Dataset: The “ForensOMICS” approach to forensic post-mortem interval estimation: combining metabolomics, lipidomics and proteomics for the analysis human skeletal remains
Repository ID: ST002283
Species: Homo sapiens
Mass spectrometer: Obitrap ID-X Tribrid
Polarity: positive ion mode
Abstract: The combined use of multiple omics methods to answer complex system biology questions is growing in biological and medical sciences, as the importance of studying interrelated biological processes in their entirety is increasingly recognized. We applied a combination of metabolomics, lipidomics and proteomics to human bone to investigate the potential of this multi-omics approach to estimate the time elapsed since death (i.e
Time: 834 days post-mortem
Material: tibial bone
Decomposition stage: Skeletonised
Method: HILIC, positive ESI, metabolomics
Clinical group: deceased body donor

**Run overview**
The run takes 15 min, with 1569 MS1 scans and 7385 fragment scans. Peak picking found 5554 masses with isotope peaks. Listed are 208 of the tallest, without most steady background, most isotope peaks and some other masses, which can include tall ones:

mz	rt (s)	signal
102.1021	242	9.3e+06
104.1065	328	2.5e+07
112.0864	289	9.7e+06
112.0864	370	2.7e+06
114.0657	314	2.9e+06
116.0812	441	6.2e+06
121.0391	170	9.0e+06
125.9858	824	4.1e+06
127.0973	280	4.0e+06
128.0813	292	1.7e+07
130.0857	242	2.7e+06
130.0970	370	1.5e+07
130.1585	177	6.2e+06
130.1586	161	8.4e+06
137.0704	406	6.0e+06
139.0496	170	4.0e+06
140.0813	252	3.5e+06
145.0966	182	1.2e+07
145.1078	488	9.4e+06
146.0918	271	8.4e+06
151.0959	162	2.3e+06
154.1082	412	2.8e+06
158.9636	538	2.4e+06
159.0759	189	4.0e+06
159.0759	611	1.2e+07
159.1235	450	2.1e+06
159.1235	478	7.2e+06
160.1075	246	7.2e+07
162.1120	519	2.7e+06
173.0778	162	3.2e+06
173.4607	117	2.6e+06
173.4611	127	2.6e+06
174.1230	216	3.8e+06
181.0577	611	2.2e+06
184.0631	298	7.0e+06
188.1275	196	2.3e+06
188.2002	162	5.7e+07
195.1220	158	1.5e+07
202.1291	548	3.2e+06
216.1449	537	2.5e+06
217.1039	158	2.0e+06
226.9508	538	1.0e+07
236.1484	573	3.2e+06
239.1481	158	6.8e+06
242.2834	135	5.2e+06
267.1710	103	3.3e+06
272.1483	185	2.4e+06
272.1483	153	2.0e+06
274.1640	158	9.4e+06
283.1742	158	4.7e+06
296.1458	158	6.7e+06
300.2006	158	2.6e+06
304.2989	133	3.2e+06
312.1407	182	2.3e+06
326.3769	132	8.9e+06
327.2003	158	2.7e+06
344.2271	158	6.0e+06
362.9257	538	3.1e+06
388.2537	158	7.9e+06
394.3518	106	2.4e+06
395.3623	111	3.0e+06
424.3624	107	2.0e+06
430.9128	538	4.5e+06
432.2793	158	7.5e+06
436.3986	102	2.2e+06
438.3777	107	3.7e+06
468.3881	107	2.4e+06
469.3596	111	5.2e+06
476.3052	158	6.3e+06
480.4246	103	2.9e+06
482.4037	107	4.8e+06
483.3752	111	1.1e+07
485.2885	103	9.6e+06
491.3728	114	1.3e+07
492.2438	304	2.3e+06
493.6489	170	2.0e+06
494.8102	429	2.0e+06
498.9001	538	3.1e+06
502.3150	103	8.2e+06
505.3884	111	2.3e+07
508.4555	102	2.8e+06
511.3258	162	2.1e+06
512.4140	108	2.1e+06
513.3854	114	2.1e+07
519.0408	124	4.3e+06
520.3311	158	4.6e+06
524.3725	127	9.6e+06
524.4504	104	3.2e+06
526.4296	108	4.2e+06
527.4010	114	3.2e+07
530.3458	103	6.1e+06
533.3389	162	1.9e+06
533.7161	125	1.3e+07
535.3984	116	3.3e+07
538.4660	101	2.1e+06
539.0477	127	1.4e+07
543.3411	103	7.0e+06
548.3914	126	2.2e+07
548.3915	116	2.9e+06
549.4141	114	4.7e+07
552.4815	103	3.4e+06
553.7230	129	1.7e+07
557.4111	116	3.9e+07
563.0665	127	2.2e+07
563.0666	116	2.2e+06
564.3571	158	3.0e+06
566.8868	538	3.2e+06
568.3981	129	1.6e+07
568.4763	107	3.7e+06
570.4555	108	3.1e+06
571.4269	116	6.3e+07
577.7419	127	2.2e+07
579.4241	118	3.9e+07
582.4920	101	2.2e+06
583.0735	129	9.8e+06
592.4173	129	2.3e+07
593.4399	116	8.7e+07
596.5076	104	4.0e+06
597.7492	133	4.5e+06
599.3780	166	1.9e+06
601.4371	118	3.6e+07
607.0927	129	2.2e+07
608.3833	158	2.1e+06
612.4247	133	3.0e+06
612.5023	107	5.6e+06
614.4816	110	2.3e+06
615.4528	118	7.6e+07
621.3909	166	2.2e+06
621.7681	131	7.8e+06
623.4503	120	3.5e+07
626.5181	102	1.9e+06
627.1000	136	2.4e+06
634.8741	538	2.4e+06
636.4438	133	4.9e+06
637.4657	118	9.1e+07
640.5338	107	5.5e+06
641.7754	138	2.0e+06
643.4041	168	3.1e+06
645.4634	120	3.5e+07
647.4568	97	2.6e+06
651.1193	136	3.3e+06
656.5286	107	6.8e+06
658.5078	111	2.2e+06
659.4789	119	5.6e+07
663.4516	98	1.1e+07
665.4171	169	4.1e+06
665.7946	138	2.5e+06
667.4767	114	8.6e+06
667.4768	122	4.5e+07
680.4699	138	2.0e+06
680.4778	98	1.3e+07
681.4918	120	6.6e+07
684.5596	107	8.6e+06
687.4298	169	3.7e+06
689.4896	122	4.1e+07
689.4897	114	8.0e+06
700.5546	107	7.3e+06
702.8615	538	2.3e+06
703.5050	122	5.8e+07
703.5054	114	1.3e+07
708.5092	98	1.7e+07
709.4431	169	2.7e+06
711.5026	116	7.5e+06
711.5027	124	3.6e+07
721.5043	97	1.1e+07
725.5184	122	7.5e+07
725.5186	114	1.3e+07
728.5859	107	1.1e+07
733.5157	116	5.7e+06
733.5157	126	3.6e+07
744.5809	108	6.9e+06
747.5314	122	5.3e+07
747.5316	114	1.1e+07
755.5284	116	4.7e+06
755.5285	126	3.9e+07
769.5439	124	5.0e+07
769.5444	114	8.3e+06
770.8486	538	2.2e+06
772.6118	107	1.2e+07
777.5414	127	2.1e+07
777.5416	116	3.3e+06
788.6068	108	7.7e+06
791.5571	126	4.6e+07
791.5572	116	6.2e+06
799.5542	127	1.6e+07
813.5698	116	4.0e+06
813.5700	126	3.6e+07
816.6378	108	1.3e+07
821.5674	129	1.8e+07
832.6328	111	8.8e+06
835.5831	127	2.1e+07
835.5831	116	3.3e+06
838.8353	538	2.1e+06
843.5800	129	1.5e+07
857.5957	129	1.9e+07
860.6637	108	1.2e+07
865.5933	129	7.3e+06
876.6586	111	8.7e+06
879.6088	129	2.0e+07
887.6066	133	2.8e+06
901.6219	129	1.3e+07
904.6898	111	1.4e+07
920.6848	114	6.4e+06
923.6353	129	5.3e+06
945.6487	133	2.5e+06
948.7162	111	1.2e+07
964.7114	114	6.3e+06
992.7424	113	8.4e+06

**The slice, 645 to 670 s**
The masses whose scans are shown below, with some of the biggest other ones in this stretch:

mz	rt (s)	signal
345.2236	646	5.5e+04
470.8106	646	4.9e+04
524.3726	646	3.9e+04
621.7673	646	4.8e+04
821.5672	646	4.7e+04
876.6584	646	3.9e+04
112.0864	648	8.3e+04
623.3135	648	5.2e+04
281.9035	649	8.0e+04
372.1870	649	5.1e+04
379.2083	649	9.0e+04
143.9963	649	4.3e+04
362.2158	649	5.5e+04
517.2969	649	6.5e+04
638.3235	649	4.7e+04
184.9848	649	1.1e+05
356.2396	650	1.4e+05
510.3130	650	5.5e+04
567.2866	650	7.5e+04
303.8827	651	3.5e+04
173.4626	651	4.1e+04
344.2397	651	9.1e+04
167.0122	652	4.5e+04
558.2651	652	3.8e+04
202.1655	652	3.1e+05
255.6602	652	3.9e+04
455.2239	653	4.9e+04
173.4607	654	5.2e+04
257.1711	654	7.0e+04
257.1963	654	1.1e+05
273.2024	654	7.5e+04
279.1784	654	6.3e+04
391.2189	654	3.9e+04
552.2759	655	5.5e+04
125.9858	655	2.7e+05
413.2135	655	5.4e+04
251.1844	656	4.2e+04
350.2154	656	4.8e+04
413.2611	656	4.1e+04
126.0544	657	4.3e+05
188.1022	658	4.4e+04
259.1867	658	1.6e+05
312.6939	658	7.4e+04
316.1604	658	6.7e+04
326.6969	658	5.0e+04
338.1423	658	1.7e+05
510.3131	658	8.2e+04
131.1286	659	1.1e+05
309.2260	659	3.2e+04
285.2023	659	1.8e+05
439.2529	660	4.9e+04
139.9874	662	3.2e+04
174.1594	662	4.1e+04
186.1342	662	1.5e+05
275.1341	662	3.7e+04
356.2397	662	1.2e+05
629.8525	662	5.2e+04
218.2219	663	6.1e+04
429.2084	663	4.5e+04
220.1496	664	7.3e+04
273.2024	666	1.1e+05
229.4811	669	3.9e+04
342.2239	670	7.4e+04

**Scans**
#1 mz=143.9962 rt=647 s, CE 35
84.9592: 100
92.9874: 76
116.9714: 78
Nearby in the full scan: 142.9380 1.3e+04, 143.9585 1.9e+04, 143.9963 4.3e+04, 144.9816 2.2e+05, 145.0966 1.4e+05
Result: Likely inorganic or metal-containing ion. A better scan would help confirm this. Confidence 0.78.

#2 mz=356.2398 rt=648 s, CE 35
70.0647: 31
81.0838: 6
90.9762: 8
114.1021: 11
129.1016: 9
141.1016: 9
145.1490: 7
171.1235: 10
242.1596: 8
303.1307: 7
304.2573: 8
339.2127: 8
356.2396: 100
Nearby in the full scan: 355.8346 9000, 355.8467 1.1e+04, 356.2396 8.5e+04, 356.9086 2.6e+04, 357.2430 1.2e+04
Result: Precursor loses NH3 to 339.2127. No confident formula. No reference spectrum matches.

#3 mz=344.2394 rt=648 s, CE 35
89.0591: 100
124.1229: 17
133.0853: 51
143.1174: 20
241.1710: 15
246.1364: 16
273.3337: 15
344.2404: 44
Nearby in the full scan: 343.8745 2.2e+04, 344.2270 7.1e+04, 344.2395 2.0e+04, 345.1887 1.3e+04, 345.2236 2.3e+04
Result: No confident formula. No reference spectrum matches. The spectrum may be mixed.

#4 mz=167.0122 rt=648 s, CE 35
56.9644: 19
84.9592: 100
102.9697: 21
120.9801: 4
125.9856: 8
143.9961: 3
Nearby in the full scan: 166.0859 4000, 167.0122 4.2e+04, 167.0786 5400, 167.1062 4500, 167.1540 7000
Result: Likely inorganic or metal-containing ion. Confidence 0.80.

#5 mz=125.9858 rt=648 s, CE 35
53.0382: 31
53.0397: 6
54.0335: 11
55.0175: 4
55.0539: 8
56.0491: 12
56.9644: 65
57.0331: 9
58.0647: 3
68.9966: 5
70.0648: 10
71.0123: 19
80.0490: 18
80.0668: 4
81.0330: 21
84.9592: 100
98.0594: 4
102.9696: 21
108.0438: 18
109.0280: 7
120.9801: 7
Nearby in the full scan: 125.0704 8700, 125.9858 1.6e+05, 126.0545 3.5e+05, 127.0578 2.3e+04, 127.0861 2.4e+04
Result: No confident formula. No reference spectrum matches. The spectrum may be mixed.

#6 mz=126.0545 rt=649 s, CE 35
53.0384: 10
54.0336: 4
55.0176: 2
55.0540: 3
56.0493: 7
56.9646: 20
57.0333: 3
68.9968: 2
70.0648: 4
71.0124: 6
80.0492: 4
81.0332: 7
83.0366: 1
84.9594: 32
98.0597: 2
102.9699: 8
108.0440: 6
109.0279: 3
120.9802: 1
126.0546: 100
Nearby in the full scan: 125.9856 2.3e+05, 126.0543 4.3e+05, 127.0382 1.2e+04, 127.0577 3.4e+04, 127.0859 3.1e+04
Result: Precursor loses H2O to 108.0440, CH3NO to 81.0332, CH2O2 to 80.0492. C6H8NO2+; most likely C6H7NO2 as [M+H]+. No structure assigned.

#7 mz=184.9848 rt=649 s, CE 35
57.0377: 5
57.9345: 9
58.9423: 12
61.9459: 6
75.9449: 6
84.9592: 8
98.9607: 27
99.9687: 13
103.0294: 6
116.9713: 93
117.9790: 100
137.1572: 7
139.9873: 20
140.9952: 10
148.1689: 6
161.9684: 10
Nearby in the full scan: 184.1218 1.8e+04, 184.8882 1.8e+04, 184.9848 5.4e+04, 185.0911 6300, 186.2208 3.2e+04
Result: Likely inorganic or metal-containing ion. Confidence 0.80.

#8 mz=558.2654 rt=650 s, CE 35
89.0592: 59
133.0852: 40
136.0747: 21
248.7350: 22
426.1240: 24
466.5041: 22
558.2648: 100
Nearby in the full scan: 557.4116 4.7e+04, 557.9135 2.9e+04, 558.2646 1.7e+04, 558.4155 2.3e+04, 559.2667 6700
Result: C26H36N7O7+; most likely C26H35N7O7 as [M+H]+. No structure assigned. Confidence 0.93. Likely class: Polypeptides. A better scan would help confirm this. The spectrum may be mixed.
Ranked candidates for C26H35N7O7 [M+H]+:
- N=C(N)NCCCC(NC(=O)CN)C(=O)NC(Cc1ccc(O)cc1)C(=O)NC(Cc1ccc(O)cc1)C(=O)O (in silico) (0.12)
- not listed (0.88)

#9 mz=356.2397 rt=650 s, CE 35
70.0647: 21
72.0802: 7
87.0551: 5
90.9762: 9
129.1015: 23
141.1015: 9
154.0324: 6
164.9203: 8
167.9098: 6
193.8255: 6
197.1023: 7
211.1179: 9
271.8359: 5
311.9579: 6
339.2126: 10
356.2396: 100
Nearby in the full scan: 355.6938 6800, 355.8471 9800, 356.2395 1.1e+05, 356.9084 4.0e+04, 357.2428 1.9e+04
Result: Precursor loses NH3 to 339.2126. No confident formula. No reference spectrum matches.

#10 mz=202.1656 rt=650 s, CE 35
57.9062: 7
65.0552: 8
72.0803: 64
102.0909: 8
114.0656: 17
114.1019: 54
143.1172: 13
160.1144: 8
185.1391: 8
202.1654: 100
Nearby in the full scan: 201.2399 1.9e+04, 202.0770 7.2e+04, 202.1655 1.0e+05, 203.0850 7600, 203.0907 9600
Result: C8H20N5O+; most likely C8H19N5O as [M+H]+. No structure assigned. Confidence 0.96. Likely class: Carboxylic acids and derivatives.
Ranked candidates for C8H19N5O [M+H]+:
- N=C(N)NCCCCNC(=O)CCN (in silico) (0.06)
- 2-amino-N-[4-(diaminomethylideneamino)butyl]propanamide, CC(N)C(=O)NCCCCN=C(N)N (in silico) (0.04)
- CNCC(=O)NCCCCNC(=N)N (in silico) (0.04)
- not listed (0.86)

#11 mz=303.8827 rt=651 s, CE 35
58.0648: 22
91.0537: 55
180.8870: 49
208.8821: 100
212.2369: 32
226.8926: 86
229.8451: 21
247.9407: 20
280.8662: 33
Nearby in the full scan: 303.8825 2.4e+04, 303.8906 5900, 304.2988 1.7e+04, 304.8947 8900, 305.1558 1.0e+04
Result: Likely inorganic or metal-containing ion. Confidence 0.80. The spectrum may be mixed.

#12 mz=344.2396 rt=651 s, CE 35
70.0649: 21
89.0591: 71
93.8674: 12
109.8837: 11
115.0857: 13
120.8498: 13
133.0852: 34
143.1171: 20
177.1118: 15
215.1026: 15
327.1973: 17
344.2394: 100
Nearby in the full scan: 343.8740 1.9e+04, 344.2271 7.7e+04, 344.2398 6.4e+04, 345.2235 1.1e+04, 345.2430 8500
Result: No confident formula. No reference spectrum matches. The spectrum may be mixed.

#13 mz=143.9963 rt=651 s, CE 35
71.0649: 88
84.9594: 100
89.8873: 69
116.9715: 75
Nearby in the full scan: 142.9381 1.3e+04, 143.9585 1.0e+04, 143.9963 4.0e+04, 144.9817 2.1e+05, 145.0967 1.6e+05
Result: Likely inorganic or metal-containing ion. Confidence 0.65.

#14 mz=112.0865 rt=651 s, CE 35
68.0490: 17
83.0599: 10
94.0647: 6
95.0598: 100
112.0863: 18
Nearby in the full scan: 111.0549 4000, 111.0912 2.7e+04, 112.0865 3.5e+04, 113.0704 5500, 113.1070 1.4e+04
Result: C5H9N3, seen as [M+H]+; assigned to Histamine, NCCc1c[nH]cn1. Confidence 0.97. Likely class: Organonitrogen compounds.
Ranked candidates for C5H9N3 [M+H]+:
- Histamine, NCCc1c[nH]cn1 (0.97)
- not listed (0.03)

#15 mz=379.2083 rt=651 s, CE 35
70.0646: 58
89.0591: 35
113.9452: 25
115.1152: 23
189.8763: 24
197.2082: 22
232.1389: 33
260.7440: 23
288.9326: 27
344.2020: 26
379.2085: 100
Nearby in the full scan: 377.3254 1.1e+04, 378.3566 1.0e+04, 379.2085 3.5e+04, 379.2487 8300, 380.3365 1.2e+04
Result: Ion formula C17H27N6O4+; adduct and structure open. A better scan would help confirm this.

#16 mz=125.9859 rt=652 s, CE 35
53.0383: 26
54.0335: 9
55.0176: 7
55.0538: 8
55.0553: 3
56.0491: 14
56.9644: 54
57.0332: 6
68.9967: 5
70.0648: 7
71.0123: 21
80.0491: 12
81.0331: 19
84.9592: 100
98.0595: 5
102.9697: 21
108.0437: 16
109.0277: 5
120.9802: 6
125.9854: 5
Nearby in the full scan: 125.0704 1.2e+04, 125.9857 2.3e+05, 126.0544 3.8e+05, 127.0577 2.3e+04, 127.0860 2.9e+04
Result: Reads as calcium adduct ion (CaC3H4NO2+). Confidence 0.65. The spectrum may be mixed.

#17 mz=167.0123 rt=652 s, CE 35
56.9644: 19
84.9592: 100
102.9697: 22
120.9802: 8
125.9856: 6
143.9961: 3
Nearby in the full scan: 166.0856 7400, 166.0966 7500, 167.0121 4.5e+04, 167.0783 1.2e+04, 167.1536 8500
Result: Likely inorganic or metal-containing ion. Confidence 0.80.

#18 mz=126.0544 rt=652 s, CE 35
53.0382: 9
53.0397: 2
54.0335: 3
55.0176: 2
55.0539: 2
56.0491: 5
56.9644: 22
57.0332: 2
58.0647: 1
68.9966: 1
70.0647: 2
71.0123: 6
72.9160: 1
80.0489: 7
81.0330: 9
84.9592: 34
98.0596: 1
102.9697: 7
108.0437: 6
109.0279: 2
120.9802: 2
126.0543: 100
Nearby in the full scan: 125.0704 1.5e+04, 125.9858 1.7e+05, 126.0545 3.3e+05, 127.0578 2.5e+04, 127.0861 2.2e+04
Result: Precursor loses H2O to 108.0437, CH3NO to 81.0330, CH2O2 to 80.0489. C6H8NO2+; most likely C6H7NO2 as [M+H]+. No structure assigned.

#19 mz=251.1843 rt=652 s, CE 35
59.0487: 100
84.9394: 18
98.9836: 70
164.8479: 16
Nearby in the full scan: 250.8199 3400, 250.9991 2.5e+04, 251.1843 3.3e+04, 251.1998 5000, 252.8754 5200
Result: Best ion formula, uncertain: C12H27O5+. Much of the strong signal is not assigned to this ion. The spectrum may be mixed.

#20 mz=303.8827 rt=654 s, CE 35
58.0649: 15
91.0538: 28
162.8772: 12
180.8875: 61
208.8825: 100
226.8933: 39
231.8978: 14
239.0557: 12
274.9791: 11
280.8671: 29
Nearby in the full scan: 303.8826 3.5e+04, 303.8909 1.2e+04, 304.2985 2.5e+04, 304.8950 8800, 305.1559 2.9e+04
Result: Likely inorganic or metal-containing ion. Confidence 0.80. The spectrum may be mixed.

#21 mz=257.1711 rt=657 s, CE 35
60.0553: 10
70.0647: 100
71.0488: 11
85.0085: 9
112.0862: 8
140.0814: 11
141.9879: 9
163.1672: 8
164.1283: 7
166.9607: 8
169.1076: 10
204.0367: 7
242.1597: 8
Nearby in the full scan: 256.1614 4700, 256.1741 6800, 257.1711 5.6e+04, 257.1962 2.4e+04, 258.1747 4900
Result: No confident formula. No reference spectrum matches.

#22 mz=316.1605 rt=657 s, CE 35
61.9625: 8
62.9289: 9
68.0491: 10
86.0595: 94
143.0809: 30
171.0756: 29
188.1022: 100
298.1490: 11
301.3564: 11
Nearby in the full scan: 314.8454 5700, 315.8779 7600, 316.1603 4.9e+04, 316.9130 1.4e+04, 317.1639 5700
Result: Assigned product ions: 188.1022 C7H14N3O3+, 171.0756 C7H11N2O3+, 143.0809 C6H11N2O2+, 86.0595 C4H8NO+. Best ion formula, uncertain: C12H22N5O5+. Confidence 0.56.

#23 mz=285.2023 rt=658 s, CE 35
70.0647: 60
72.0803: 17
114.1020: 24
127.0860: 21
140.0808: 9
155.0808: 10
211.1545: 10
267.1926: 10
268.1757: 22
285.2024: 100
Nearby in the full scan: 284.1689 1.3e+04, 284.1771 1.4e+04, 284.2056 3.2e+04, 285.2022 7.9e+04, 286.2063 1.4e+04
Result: C12H25N6O2+; most likely C12H24N6O2 as [M+H]+. No structure assigned. Confidence 1.00. Likely class: Carboxylic acids and derivatives.
Ranked candidates for C12H24N6O2 [M+H]+:
- N=C(N)NCCCCNC(=O)C1CCCN1C(=O)CN (in silico) (0.22)
- not listed (0.78)

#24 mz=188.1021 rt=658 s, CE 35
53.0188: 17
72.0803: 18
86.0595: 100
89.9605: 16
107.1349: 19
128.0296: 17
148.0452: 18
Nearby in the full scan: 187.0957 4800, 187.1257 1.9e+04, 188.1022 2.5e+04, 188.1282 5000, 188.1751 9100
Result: Fragments: 86.0595 C4H8NO+, 72.0803 C4H10N+. Best ion formula, uncertain: C7H14N3O3+. Confidence 0.72.
Ranked candidates for C7H13N3O3 [M+H]+:
- 5-(3-methylguanidino)-2-oxopentanoate, CNC(=N)NCCCC(=O)C(=O)O (0.20)
- not listed (0.80)

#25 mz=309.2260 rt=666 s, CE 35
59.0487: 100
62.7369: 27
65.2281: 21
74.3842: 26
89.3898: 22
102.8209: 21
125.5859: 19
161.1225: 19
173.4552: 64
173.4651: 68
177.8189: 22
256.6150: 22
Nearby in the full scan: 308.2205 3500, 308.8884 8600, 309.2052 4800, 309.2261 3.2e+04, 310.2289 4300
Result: [M+H]+ of C15H32O6; best candidate, uncertain: PPG (5), CC(O)COC(C)COC(C)COC(C)COC(C)CO. Much of the strong signal is not assigned to this ion.

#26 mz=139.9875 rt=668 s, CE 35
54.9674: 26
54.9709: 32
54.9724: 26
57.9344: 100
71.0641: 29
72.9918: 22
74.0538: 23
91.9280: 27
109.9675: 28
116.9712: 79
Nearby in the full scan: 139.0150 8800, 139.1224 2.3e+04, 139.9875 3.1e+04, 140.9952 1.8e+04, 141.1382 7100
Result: Likely inorganic or metal-containing ion. Confidence 0.65.

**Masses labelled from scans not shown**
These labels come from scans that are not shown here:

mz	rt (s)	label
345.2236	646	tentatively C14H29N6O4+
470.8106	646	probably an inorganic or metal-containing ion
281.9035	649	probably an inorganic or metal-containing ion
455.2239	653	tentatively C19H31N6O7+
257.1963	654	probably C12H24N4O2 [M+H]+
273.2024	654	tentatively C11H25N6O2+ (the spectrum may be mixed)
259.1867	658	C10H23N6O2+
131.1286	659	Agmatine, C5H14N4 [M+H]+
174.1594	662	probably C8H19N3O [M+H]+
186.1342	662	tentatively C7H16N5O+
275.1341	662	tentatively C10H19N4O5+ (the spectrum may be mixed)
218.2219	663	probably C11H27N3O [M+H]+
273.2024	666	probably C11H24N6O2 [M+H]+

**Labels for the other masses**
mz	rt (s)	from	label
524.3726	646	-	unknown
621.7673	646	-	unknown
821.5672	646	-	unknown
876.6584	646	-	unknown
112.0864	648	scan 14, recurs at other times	Histamine, C5H9N3 [M+H]+ (perhaps background, or a peak's tail)
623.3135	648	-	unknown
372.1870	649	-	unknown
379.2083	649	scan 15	probably C17H27N6O4+
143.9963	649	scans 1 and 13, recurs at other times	probably an inorganic or metal-containing ion (perhaps background, or a peak's tail)
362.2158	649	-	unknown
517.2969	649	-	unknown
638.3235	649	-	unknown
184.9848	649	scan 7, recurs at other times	probably an inorganic or metal-containing ion (perhaps background, or a peak's tail)
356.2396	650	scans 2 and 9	unknown
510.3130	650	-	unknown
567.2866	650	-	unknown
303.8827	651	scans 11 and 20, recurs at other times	probably an inorganic or metal-containing ion (perhaps background, or a peak's tail)
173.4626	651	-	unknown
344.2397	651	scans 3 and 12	unknown
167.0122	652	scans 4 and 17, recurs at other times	probably an inorganic or metal-containing ion (perhaps background, or a peak's tail)
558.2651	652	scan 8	probably C26H35N7O7 [M+H]+ (the spectrum may be mixed)
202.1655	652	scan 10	probably C8H19N5O [M+H]+
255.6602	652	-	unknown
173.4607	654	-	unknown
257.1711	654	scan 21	unknown
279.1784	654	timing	probably [M+Na]+ of the molecule that gives 257.1963 (C12H24N4O2)
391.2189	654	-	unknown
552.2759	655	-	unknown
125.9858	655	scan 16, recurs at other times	probably a calcium adduct ion (perhaps background, or a peak's tail)
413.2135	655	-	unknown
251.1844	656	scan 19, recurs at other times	tentatively C12H27O5+ (the spectrum may be mixed) (perhaps background, or a peak's tail)
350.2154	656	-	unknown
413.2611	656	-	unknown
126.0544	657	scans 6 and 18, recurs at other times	probably C6H7NO2 [M+H]+ (perhaps background, or a peak's tail)
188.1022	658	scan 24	tentatively C7H14N3O3+
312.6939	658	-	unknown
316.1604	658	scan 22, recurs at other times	tentatively C12H22N5O5+ (perhaps background, or a peak's tail)
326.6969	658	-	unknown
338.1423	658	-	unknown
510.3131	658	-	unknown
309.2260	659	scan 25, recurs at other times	tentatively PPG (5), C15H32O6 [M+H]+ (the spectrum may be mixed), usually a lab contaminant (perhaps background, or a peak's tail)
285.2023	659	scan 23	probably C12H24N6O2 [M+H]+
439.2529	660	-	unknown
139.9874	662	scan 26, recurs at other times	probably an inorganic or metal-containing ion (perhaps background, or a peak's tail)
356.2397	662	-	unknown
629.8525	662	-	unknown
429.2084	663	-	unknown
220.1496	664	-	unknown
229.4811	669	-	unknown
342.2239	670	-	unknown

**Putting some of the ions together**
- At 654 s, 2 masses probably come from one molecule, C12H24N4O2: 257.1963 [M+H]+ and 279.1784 [M+Na]+.